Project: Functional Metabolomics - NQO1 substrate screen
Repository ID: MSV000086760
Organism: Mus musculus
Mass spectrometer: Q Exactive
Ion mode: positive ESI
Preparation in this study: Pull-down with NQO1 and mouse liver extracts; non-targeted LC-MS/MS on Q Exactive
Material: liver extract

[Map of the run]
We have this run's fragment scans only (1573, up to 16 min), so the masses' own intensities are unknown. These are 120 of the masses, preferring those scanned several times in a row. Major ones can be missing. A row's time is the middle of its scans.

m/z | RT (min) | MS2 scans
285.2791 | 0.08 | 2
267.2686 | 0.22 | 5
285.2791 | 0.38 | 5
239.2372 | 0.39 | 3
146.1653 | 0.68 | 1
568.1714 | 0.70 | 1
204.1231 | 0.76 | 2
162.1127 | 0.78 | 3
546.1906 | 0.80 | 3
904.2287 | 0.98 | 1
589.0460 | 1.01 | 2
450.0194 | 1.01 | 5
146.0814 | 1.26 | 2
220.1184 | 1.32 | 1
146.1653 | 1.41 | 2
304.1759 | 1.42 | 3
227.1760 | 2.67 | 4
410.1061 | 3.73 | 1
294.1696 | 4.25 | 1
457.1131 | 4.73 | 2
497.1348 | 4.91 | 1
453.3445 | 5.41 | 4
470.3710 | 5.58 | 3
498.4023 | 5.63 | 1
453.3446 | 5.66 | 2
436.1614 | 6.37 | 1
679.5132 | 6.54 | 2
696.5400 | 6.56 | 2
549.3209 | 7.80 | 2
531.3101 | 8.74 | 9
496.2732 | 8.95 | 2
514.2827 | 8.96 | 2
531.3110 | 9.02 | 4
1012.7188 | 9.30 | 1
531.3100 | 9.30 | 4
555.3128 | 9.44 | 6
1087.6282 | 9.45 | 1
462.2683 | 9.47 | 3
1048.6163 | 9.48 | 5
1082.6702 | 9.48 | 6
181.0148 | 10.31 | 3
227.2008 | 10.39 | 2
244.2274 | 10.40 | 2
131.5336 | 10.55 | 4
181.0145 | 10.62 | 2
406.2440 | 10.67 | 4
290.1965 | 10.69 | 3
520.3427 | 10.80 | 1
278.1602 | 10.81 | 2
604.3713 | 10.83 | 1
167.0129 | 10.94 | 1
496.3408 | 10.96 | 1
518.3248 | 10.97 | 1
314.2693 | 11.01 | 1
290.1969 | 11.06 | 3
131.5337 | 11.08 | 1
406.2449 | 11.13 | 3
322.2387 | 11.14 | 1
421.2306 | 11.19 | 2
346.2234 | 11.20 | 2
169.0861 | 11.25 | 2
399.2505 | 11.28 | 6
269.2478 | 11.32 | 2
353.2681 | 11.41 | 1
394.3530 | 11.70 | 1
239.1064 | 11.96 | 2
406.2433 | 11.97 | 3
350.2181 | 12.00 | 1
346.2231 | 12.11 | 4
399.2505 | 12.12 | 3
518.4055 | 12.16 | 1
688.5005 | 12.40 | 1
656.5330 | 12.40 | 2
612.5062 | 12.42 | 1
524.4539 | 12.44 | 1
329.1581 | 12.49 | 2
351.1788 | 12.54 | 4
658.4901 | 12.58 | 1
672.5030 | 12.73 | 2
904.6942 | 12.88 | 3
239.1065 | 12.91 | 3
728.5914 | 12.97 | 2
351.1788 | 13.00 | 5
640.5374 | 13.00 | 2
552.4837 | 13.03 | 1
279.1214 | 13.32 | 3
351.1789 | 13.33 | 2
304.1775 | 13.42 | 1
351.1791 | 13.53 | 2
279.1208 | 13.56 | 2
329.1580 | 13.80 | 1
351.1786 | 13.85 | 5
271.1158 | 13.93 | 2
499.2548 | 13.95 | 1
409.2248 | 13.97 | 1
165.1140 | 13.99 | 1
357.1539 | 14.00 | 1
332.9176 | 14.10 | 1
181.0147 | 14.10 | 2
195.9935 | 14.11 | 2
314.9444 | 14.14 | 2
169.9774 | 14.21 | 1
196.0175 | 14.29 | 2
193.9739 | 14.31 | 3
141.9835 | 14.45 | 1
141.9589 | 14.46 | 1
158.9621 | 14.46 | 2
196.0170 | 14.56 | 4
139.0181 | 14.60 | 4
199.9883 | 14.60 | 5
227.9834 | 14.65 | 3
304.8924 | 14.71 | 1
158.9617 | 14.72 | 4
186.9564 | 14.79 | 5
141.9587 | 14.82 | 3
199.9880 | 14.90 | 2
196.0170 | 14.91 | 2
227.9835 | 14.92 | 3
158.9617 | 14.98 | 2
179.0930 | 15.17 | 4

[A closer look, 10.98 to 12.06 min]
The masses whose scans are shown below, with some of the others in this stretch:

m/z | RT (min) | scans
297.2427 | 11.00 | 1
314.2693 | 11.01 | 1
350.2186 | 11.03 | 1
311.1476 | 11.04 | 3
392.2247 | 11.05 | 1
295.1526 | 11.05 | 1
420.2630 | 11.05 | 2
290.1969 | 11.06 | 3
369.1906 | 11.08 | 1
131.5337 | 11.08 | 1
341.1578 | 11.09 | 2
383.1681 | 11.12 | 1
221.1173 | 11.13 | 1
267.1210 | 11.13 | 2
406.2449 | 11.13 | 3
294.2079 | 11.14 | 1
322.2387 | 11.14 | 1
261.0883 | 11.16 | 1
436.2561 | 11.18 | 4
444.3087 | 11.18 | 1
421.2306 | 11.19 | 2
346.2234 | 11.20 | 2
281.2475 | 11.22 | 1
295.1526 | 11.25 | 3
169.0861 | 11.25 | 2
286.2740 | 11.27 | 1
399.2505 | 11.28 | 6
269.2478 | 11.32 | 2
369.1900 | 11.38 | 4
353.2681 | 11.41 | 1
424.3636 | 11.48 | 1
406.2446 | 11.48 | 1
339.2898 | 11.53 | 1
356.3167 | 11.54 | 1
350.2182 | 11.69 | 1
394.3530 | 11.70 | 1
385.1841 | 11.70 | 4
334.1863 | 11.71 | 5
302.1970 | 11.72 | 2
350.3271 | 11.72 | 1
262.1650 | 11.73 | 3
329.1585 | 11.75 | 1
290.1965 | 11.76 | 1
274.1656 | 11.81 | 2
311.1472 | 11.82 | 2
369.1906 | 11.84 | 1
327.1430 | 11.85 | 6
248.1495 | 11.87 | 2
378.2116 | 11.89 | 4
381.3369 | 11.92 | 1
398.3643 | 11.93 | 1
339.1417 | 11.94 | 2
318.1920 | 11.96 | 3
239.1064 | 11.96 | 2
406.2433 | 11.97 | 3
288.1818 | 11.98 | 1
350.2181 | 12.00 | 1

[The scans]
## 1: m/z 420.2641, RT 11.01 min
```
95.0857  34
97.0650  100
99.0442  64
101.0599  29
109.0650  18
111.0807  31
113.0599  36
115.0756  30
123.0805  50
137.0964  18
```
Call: Fragments with one fitting formula: 115.0756 C6H11O2+, 113.0599 C6H9O2+, 111.0807 C7H11O+, 99.0442 C5H7O2+, 97.0650 C6H9O+, 95.0857 C7H11+.

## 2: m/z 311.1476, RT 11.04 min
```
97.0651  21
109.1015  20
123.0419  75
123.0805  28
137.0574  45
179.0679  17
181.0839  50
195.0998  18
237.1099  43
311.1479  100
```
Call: Likely formula C14H24O6 ([M+Na]+, ion C14H24NaO6+).
Fragment ions:
  97.0651 = C6H9O+
  109.1015 = C8H13+
  123.0419 = C5H8NaO2+
  137.0574 = C6H10NaO2+
  179.0679 = C8H12NaO3+
  181.0839 = C8H14NaO3+
  195.0998 = C9H16NaO3+
  237.1099 = C11H18NaO4+ (loss of C3H6O2)
  311.1479 = precursor

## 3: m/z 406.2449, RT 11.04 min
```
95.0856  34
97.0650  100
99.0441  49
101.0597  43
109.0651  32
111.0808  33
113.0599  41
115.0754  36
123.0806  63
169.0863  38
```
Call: Likely formula C19H32O8 ([M+NH4]+, ion C19H36NO8+).
Fragment ions:
  95.0856 = C7H11+
  97.0650 = C6H9O+
  99.0441 = C5H7O2+
  101.0597 = C5H9O2+
  109.0651 = C7H9O+
  111.0808 = C7H11O+
  113.0599 = C6H9O2+
  115.0754 = C6H11O2+
  169.0863 = C9H13O3+

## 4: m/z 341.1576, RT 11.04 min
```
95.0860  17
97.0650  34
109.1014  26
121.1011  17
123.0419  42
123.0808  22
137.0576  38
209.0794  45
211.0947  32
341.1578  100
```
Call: Likely formula C15H26O7 ([M+Na]+, ion C15H26NaO7+).
Fragment ions:
  95.0860 = C7H11+
  97.0650 = C6H9O+
  109.1014 = C8H13+
  123.0419 = C5H8NaO2+
  137.0576 = C6H10NaO2+
  209.0794 = C9H14NaO4+
  211.0947 = C9H16NaO4+
  341.1578 = precursor

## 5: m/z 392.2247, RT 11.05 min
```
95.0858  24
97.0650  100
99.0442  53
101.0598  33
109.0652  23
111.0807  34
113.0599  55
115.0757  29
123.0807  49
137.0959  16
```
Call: Fragments with one fitting formula: 115.0757 C6H11O2+, 111.0807 C7H11O+, 109.0652 C7H9O+, 99.0442 C5H7O2+, 97.0650 C6H9O+, 95.0858 C7H11+. Ranked ion formulas (unconfirmed): C25H30NO3+ 0.30; C22H34NO3S+ 0.09.

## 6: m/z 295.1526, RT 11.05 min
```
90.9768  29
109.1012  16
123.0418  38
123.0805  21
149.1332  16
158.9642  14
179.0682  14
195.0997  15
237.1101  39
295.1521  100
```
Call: Likely formula C14H24O5 ([M+Na]+, ion C14H24NaO5+).
Fragment ions:
  109.1012 = C8H13+
  123.0418 = C5H8NaO2+
  149.1332 = C11H17+
  179.0682 = C8H12NaO3+
  195.0997 = C9H16NaO3+
  237.1101 = C11H18NaO4+ (loss of C3H6O)
  295.1521 = precursor

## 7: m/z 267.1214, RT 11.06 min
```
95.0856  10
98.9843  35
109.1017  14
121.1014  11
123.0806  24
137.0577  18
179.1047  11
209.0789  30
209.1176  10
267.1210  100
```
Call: Likely formula C12H20O5 ([M+Na]+, ion C12H20NaO5+). A better scan would help confirm this.
Fragment ions:
  95.0856 = C7H11+
  109.1017 = C8H13+
  137.0577 = C6H10NaO2+
  179.1047 = C9H16NaO2+ (loss of C3H4O3)
  209.0789 = C9H14NaO4+ (loss of C3H6O)
  209.1176 = C12H17O3+
  267.1210 = precursor

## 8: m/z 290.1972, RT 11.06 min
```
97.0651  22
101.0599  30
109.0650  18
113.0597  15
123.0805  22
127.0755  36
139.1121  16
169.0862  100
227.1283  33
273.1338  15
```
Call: Likely formula C14H24O5 ([M+NH4]+, ion C14H28NO5+).
Fragment ions:
  97.0651 = C6H9O+
  101.0599 = C5H9O2+
  109.0650 = C7H9O+
  113.0597 = C6H9O2+
  127.0755 = C7H11O2+
  139.1121 = C9H15O+
  227.1283 = C12H19O4+

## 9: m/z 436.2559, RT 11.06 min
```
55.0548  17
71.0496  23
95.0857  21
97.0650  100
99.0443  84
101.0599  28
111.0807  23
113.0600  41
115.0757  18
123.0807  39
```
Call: Likely formula C20H34O9 ([M+NH4]+, ion C20H38NO9+).
Fragment ions:
  55.0548 = C4H7+
  71.0496 = C4H7O+
  95.0857 = C7H11+
  97.0650 = C6H9O+
  99.0443 = C5H7O2+
  101.0599 = C5H9O2+
  111.0807 = C7H11O+
  113.0600 = C6H9O2+
  115.0757 = C6H11O2+

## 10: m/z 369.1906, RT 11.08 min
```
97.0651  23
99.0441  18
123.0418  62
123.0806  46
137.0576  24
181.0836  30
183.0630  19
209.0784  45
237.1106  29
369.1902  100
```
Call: Likely formula C17H30O7 ([M+Na]+, ion C17H30NaO7+).
Fragment ions:
  97.0651 = C6H9O+
  99.0441 = C5H7O2+
  123.0418 = C5H8NaO2+
  137.0576 = C6H10NaO2+
  181.0836 = C8H14NaO3+
  183.0630 = C7H12NaO4+
  209.0784 = C9H14NaO4+
  237.1106 = C11H18NaO4+
  369.1902 = precursor

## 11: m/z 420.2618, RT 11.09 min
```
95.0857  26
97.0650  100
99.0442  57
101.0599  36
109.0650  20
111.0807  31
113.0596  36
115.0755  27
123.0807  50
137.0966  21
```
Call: Fragments with one fitting formula: 111.0807 C7H11O+, 109.0650 C7H9O+, 101.0599 C5H9O2+, 97.0650 C6H9O+, 95.0857 C7H11+. Ranked ion formulas (unconfirmed): C20H38NO8+ 0.25.

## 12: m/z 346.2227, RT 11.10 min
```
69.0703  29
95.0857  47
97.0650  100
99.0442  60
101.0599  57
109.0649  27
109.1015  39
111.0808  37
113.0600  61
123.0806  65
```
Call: Likely formula C17H28O6 ([M+NH4]+, ion C17H32NO6+).
Fragment ions:
  69.0703 = C5H9+
  95.0857 = C7H11+
  97.0650 = C6H9O+
  99.0442 = C5H7O2+
  101.0599 = C5H9O2+
  109.0649 = C7H9O+
  109.1015 = C8H13+
  111.0808 = C7H11O+
  113.0600 = C6H9O2+

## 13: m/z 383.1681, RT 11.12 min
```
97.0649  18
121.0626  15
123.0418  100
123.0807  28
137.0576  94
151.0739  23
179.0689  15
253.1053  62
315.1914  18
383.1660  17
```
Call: Ion formula probably C17H28NaO8+.
Fragment ions:
  97.0649 = C6H9O+
  121.0626 = C6H10NaO+
  123.0418 = C5H8NaO2+
  137.0576 = C6H10NaO2+
  151.0739 = C7H12NaO2+
  179.0689 = C8H12NaO3+
  253.1053 = C11H18NaO5+
  383.1660 = precursor

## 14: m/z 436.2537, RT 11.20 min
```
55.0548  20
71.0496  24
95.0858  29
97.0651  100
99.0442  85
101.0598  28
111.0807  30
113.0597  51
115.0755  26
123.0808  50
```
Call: Likely formula C20H34O9 ([M+NH4]+, ion C20H38NO9+).
Fragment ions:
  55.0548 = C4H7+
  71.0496 = C4H7O+
  95.0858 = C7H11+
  97.0651 = C6H9O+
  99.0442 = C5H7O2+
  101.0598 = C5H9O2+
  111.0807 = C7H11O+
  113.0597 = C6H9O2+
  115.0755 = C6H11O2+

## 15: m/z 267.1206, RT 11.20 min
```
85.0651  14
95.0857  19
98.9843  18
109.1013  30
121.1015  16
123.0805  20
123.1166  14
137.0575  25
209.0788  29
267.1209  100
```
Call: Likely formula C12H20O5 ([M+Na]+, ion C12H20NaO5+).
Fragment ions:
  85.0651 = C5H9O+
  95.0857 = C7H11+
  109.1013 = C8H13+
  123.1166 = C9H15+
  137.0575 = C6H10NaO2+
  209.0788 = C9H14NaO4+ (loss of C3H6O)
  267.1209 = precursor

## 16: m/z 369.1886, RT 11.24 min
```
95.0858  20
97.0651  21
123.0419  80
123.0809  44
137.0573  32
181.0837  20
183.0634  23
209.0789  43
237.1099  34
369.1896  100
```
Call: Likely formula C17H30O7 ([M+Na]+, ion C17H30NaO7+).
Fragment ions:
  95.0858 = C7H11+
  97.0651 = C6H9O+
  123.0419 = C5H8NaO2+
  137.0573 = C6H10NaO2+
  181.0837 = C8H14NaO3+
  183.0634 = C7H12NaO4+
  209.0789 = C9H14NaO4+
  237.1099 = C11H18NaO4+
  369.1896 = precursor

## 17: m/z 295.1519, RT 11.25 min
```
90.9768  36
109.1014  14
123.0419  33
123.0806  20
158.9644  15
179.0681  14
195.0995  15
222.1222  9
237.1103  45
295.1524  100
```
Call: Ion formula probably C14H24NaO5+.
Fragment ions:
  109.1014 = C8H13+
  123.0419 = C5H8NaO2+
  179.0681 = C8H12NaO3+
  195.0995 = C9H16NaO3+
  237.1103 = C11H18NaO4+ (loss of C3H6O)
  295.1524 = precursor

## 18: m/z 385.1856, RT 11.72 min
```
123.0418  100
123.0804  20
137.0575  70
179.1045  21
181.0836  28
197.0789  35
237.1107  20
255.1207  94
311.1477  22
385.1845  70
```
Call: Ion formula probably C17H30NaO8+.
Fragment ions:
  123.0418 = C5H8NaO2+
  137.0575 = C6H10NaO2+
  179.1045 = C9H16NaO2+
  181.0836 = C8H14NaO3+
  197.0789 = C8H14NaO4+
  237.1107 = C11H18NaO4+
  255.1207 = C11H20NaO5+
  385.1845 = precursor

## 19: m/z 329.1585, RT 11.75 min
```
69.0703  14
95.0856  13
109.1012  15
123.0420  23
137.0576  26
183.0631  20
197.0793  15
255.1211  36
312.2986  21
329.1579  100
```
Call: Ion formula probably C14H26NaO7+. This ion alone may not settle the call.
Fragment ions:
  69.0703 = C5H9+
  95.0856 = C7H11+
  109.1012 = C8H13+
  123.0420 = C5H8NaO2+
  137.0576 = C6H10NaO2+
  183.0631 = C7H12NaO4+
  197.0793 = C8H14NaO4+
  255.1211 = C11H20NaO5+ (loss of C3H6O2)
  329.1579 = precursor

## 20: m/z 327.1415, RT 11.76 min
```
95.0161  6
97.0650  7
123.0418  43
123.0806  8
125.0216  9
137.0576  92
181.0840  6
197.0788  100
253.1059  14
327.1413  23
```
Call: Likely formula C14H24O7 ([M+Na]+, ion C14H24NaO7+).
Fragment ions:
  97.0650 = C6H9O+
  123.0418 = C5H8NaO2+
  125.0216 = C4H6NaO3+
  137.0576 = C6H10NaO2+
  181.0840 = C8H14NaO3+
  197.0788 = C8H14NaO4+
  253.1059 = C11H18NaO5+ (loss of C3H6O2)
  327.1413 = precursor

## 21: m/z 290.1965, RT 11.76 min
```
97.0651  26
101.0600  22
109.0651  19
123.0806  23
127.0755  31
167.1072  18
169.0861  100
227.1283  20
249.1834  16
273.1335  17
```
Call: Likely formula C14H24O5 ([M+NH4]+, ion C14H28NO5+).
Fragment ions:
  97.0651 = C6H9O+
  101.0600 = C5H9O2+
  109.0651 = C7H9O+
  127.0755 = C7H11O2+
  227.1283 = C12H19O4+

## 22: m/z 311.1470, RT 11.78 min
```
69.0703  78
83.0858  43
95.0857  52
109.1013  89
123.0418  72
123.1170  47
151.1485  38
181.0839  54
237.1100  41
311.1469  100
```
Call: Likely formula C14H24O6 ([M+Na]+, ion C14H24NaO6+).
Fragment ions:
  69.0703 = C5H9+
  83.0858 = C6H11+
  95.0857 = C7H11+
  109.1013 = C8H13+
  123.0418 = C5H8NaO2+
  123.1170 = C9H15+
  151.1485 = C11H19+
  181.0839 = C8H14NaO3+
  237.1100 = C11H18NaO4+ (loss of C3H6O2)
  311.1469 = precursor

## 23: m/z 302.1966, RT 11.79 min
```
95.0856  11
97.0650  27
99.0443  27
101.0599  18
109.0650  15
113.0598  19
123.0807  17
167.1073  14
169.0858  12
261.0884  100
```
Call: Ion formula probably C15H28NO5+.
Fragment ions:
  95.0856 = C7H11+
  97.0650 = C6H9O+
  99.0443 = C5H7O2+
  101.0599 = C5H9O2+
  109.0650 = C7H9O+
  113.0598 = C6H9O2+
  167.1073 = C10H15O2+
  169.0858 = C9H13O3+

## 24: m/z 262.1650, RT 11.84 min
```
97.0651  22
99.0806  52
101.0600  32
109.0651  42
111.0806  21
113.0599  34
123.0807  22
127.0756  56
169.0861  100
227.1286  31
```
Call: Likely formula C12H20O5 ([M+NH4]+, ion C12H24NO5+).
Fragment ions:
  97.0651 = C6H9O+
  99.0806 = C6H11O+
  101.0600 = C5H9O2+
  109.0651 = C7H9O+
  111.0806 = C7H11O+
  113.0599 = C6H9O2+
  127.0756 = C7H11O2+
  169.0861 = C9H13O3+
  227.1286 = C12H19O4+ (loss of H2O + NH3)

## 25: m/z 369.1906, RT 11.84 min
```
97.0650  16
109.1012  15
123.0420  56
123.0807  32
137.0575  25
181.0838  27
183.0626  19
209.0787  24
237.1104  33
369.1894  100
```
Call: Likely formula C17H30O7 ([M+Na]+, ion C17H30NaO7+).
Fragment ions:
  97.0650 = C6H9O+
  109.1012 = C8H13+
  123.0420 = C5H8NaO2+
  137.0575 = C6H10NaO2+
  181.0838 = C8H14NaO3+
  183.0626 = C7H12NaO4+
  209.0787 = C9H14NaO4+
  237.1104 = C11H18NaO4+
  369.1894 = precursor

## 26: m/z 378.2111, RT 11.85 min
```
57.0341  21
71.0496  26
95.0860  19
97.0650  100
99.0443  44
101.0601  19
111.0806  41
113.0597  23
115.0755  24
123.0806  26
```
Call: Composition C17H32NO8+; not identified further.
Fragment ions:
  57.0341 = C3H5O+
  71.0496 = C4H7O+
  95.0860 = C7H11+
  97.0650 = C6H9O+
  99.0443 = C5H7O2+
  101.0601 = C5H9O2+
  111.0806 = C7H11O+
  113.0597 = C6H9O2+
  115.0755 = C6H11O2+
Structure candidates for C17H28O8 [M+NH4]+, most likely first:
  C(OCC(COCC1CO1)(COCC1CO1)COCC1CO1)C1CO1: 0.16
  something else: 0.84

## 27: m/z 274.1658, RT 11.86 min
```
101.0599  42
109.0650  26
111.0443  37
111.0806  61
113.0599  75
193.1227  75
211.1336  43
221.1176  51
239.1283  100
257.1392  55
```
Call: Composition C13H24NO5+; not identified further.
Fragment ions:
  101.0599 = C5H9O2+
  109.0650 = C7H9O+
  111.0443 = C6H7O2+
  111.0806 = C7H11O+
  113.0599 = C6H9O2+
  193.1227 = C12H17O2+
  211.1336 = C12H19O3+ (loss of CH5NO2)
  221.1176 = C13H17O3+ (loss of 2 H2O + NH3)
  239.1283 = C13H19O4+ (loss of H2O + NH3)
  257.1392 = C13H21O5+ (loss of NH3)

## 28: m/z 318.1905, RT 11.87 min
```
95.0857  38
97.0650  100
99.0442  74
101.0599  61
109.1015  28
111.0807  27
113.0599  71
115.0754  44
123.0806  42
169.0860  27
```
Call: Likely formula C15H24O6 ([M+NH4]+, ion C15H28NO6+).
Fragment ions:
  95.0857 = C7H11+
  97.0650 = C6H9O+
  99.0442 = C5H7O2+
  101.0599 = C5H9O2+
  109.1015 = C8H13+
  111.0807 = C7H11O+
  113.0599 = C6H9O2+
  115.0754 = C6H11O2+
  169.0860 = C9H13O3+

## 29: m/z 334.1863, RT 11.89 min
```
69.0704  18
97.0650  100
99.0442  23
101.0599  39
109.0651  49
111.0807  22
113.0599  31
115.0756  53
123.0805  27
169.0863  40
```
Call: Likely formula C15H24O7 ([M+NH4]+, ion C15H28NO7+).
Fragment ions:
  69.0704 = C5H9+
  97.0650 = C6H9O+
  99.0442 = C5H7O2+
  101.0599 = C5H9O2+
  109.0651 = C7H9O+
  111.0807 = C7H11O+
  113.0599 = C6H9O2+
  115.0756 = C6H11O2+
  169.0863 = C9H13O3+

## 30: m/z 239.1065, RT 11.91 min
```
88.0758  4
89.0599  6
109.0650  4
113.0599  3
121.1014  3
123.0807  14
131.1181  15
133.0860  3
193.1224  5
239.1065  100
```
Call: 4-(2-Hydroxyethyl)-1-piperazineethanesulfonic acid, O=S(=O)(O)CCN1CCN(CCO)CC1 or a close isomer (C8H18N2O4S, [M+H]+).
Fragment ions:
  88.0758 = C4H10NO+
  89.0599 = C4H9O2+
  109.0650 = C7H9O+
  113.0599 = C6H9O2+
  131.1181 = C6H15N2O+
  133.0860 = C6H13O3+
  239.1065 = precursor

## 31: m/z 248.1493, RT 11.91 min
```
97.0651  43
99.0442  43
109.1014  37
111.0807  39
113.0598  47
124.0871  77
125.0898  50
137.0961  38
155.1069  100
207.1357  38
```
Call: Likely formula C11H18O5 ([M+NH4]+, ion C11H22NO5+).
Fragment ions:
  97.0651 = C6H9O+
  99.0442 = C5H7O2+
  109.1014 = C8H13+
  111.0807 = C7H11O+
  113.0598 = C6H9O2+
  155.1069 = C9H15O2+ (loss of C2H7NO3)

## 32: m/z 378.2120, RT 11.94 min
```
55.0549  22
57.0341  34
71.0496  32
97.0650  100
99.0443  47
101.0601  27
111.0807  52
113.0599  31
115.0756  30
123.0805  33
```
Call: Composition C17H32NO8+; not identified further.
Fragment ions:
  55.0549 = C4H7+
  57.0341 = C3H5O+
  71.0496 = C4H7O+
  97.0650 = C6H9O+
  99.0443 = C5H7O2+
  101.0601 = C5H9O2+
  111.0807 = C7H11O+
  113.0599 = C6H9O2+
  115.0756 = C6H11O2+
Structure candidates for C17H28O8 [M+NH4]+, most likely first:
  C(OCC(COCC1CO1)(COCC1CO1)COCC1CO1)C1CO1: 0.23
  something else: 0.77

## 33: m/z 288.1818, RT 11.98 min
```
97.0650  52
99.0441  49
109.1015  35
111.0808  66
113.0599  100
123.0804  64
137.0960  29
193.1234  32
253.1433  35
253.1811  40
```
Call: Likely formula C14H22O5 ([M+NH4]+, ion C14H26NO5+).
Fragment ions:
  97.0650 = C6H9O+
  99.0441 = C5H7O2+
  109.1015 = C8H13+
  111.0808 = C7H11O+
  113.0599 = C6H9O2+
  193.1234 = C12H17O2+
  253.1433 = C14H21O4+ (loss of H2O + NH3)

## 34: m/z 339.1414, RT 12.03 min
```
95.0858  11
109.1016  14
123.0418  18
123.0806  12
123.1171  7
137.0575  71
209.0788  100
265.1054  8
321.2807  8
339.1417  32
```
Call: Likely formula C15H24O7 ([M+Na]+, ion C15H24NaO7+). This ion alone may not settle the call.
Fragment ions:
  95.0858 = C7H11+
  109.1016 = C8H13+
  123.0418 = C5H8NaO2+
  123.1171 = C9H15+
  137.0575 = C6H10NaO2+
  209.0788 = C9H14NaO4+
  265.1054 = C12H18NaO5+ (loss of C3H6O2)
  339.1417 = precursor

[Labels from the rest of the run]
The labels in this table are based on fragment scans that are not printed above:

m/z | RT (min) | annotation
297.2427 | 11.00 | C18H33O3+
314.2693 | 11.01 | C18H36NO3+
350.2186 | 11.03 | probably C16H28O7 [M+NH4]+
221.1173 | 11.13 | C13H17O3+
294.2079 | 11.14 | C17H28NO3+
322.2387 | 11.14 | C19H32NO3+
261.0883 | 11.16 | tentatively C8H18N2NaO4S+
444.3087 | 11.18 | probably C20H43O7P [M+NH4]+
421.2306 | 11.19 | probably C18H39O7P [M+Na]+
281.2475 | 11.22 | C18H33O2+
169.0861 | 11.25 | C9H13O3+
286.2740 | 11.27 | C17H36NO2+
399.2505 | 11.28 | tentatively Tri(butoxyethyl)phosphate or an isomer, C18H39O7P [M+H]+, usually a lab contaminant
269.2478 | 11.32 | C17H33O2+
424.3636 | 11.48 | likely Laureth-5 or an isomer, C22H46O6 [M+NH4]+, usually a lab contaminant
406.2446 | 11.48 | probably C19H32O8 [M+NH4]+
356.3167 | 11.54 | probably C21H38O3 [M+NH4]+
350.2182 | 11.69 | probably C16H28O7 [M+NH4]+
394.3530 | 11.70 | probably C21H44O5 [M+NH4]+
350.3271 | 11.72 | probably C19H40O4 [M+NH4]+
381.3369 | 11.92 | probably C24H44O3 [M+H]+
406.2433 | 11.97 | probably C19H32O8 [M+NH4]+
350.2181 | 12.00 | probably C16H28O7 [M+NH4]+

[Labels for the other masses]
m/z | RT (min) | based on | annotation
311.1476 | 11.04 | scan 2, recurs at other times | probably C14H24O6 [M+Na]+ (perhaps background, or a peak's tail)
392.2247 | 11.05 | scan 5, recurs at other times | unlabelled (perhaps background, or a peak's tail)
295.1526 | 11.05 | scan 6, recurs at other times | probably C14H24O5 [M+Na]+ (perhaps background, or a peak's tail)
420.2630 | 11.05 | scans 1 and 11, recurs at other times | unlabelled (perhaps background, or a peak's tail)
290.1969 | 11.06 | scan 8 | probably C14H24O5 [M+NH4]+
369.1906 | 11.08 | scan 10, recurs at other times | probably C17H30O7 [M+Na]+ (perhaps background, or a peak's tail)
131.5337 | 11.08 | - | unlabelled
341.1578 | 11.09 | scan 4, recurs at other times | probably C15H26O7 [M+Na]+ (perhaps background, or a peak's tail)
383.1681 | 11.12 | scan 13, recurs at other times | tentatively C17H28NaO8+ (perhaps background, or a peak's tail)
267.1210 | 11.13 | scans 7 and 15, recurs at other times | probably C12H20O5 [M+Na]+ (perhaps background, or a peak's tail)
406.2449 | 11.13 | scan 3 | probably C19H32O8 [M+NH4]+
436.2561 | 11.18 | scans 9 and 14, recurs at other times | probably C20H34O9 [M+NH4]+ (perhaps background, or a peak's tail)
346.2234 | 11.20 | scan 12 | probably C17H28O6 [M+NH4]+
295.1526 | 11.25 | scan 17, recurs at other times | tentatively C14H24NaO5+ (perhaps background, or a peak's tail)
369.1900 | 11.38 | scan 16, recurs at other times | probably C17H30O7 [M+Na]+ (perhaps background, or a peak's tail)
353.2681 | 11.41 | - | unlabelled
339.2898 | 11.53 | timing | probably [M+H]+ of the molecule that gives 356.3167 (C21H38O3)
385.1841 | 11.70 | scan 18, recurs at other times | tentatively C17H30NaO8+ (perhaps background, or a peak's tail)
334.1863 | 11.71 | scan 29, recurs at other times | probably C15H24O7 [M+NH4]+ (perhaps background, or a peak's tail)
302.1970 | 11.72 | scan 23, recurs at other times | tentatively C15H28NO5+ (perhaps background, or a peak's tail)
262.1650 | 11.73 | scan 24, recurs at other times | probably C12H20O5 [M+NH4]+ (perhaps background, or a peak's tail)
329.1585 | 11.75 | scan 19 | tentatively C14H26NaO7+
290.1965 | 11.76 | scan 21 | probably C14H24O5 [M+NH4]+
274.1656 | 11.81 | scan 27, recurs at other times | C13H24NO5+ (perhaps background, or a peak's tail)
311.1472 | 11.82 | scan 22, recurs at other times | probably C14H24O6 [M+Na]+ (perhaps background, or a peak's tail)
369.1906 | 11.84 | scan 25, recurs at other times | probably C17H30O7 [M+Na]+ (perhaps background, or a peak's tail)
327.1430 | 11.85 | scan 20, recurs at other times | probably C14H24O7 [M+Na]+ (perhaps background, or a peak's tail)
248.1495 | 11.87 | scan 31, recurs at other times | probably C11H18O5 [M+NH4]+ (perhaps background, or a peak's tail)
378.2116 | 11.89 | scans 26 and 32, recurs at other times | C17H32NO8+ (perhaps background, or a peak's tail)
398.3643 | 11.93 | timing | probably [M+NH4]+ of the molecule that gives 381.3369 (C24H44O3)
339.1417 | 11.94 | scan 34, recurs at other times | probably C15H24O7 [M+Na]+ (perhaps background, or a peak's tail)
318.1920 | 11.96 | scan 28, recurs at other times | probably C15H24O6 [M+NH4]+ (perhaps background, or a peak's tail)
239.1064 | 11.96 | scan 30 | 4-(2-Hydroxyethyl)-1-piperazineethanesulfonic acid or an isomer, C8H18N2O4S [M+H]+, usually a lab contaminant
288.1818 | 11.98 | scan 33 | probably C14H22O5 [M+NH4]+

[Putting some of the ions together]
- At 11.54 min, 2 masses probably come from one molecule, C21H38O3: 356.3167 [M+NH4]+ and 339.2898 [M+H]+.
- At 11.92 min, 2 masses probably come from one molecule, C24H44O3: 381.3369 [M+H]+ and 398.3643 [M+NH4]+.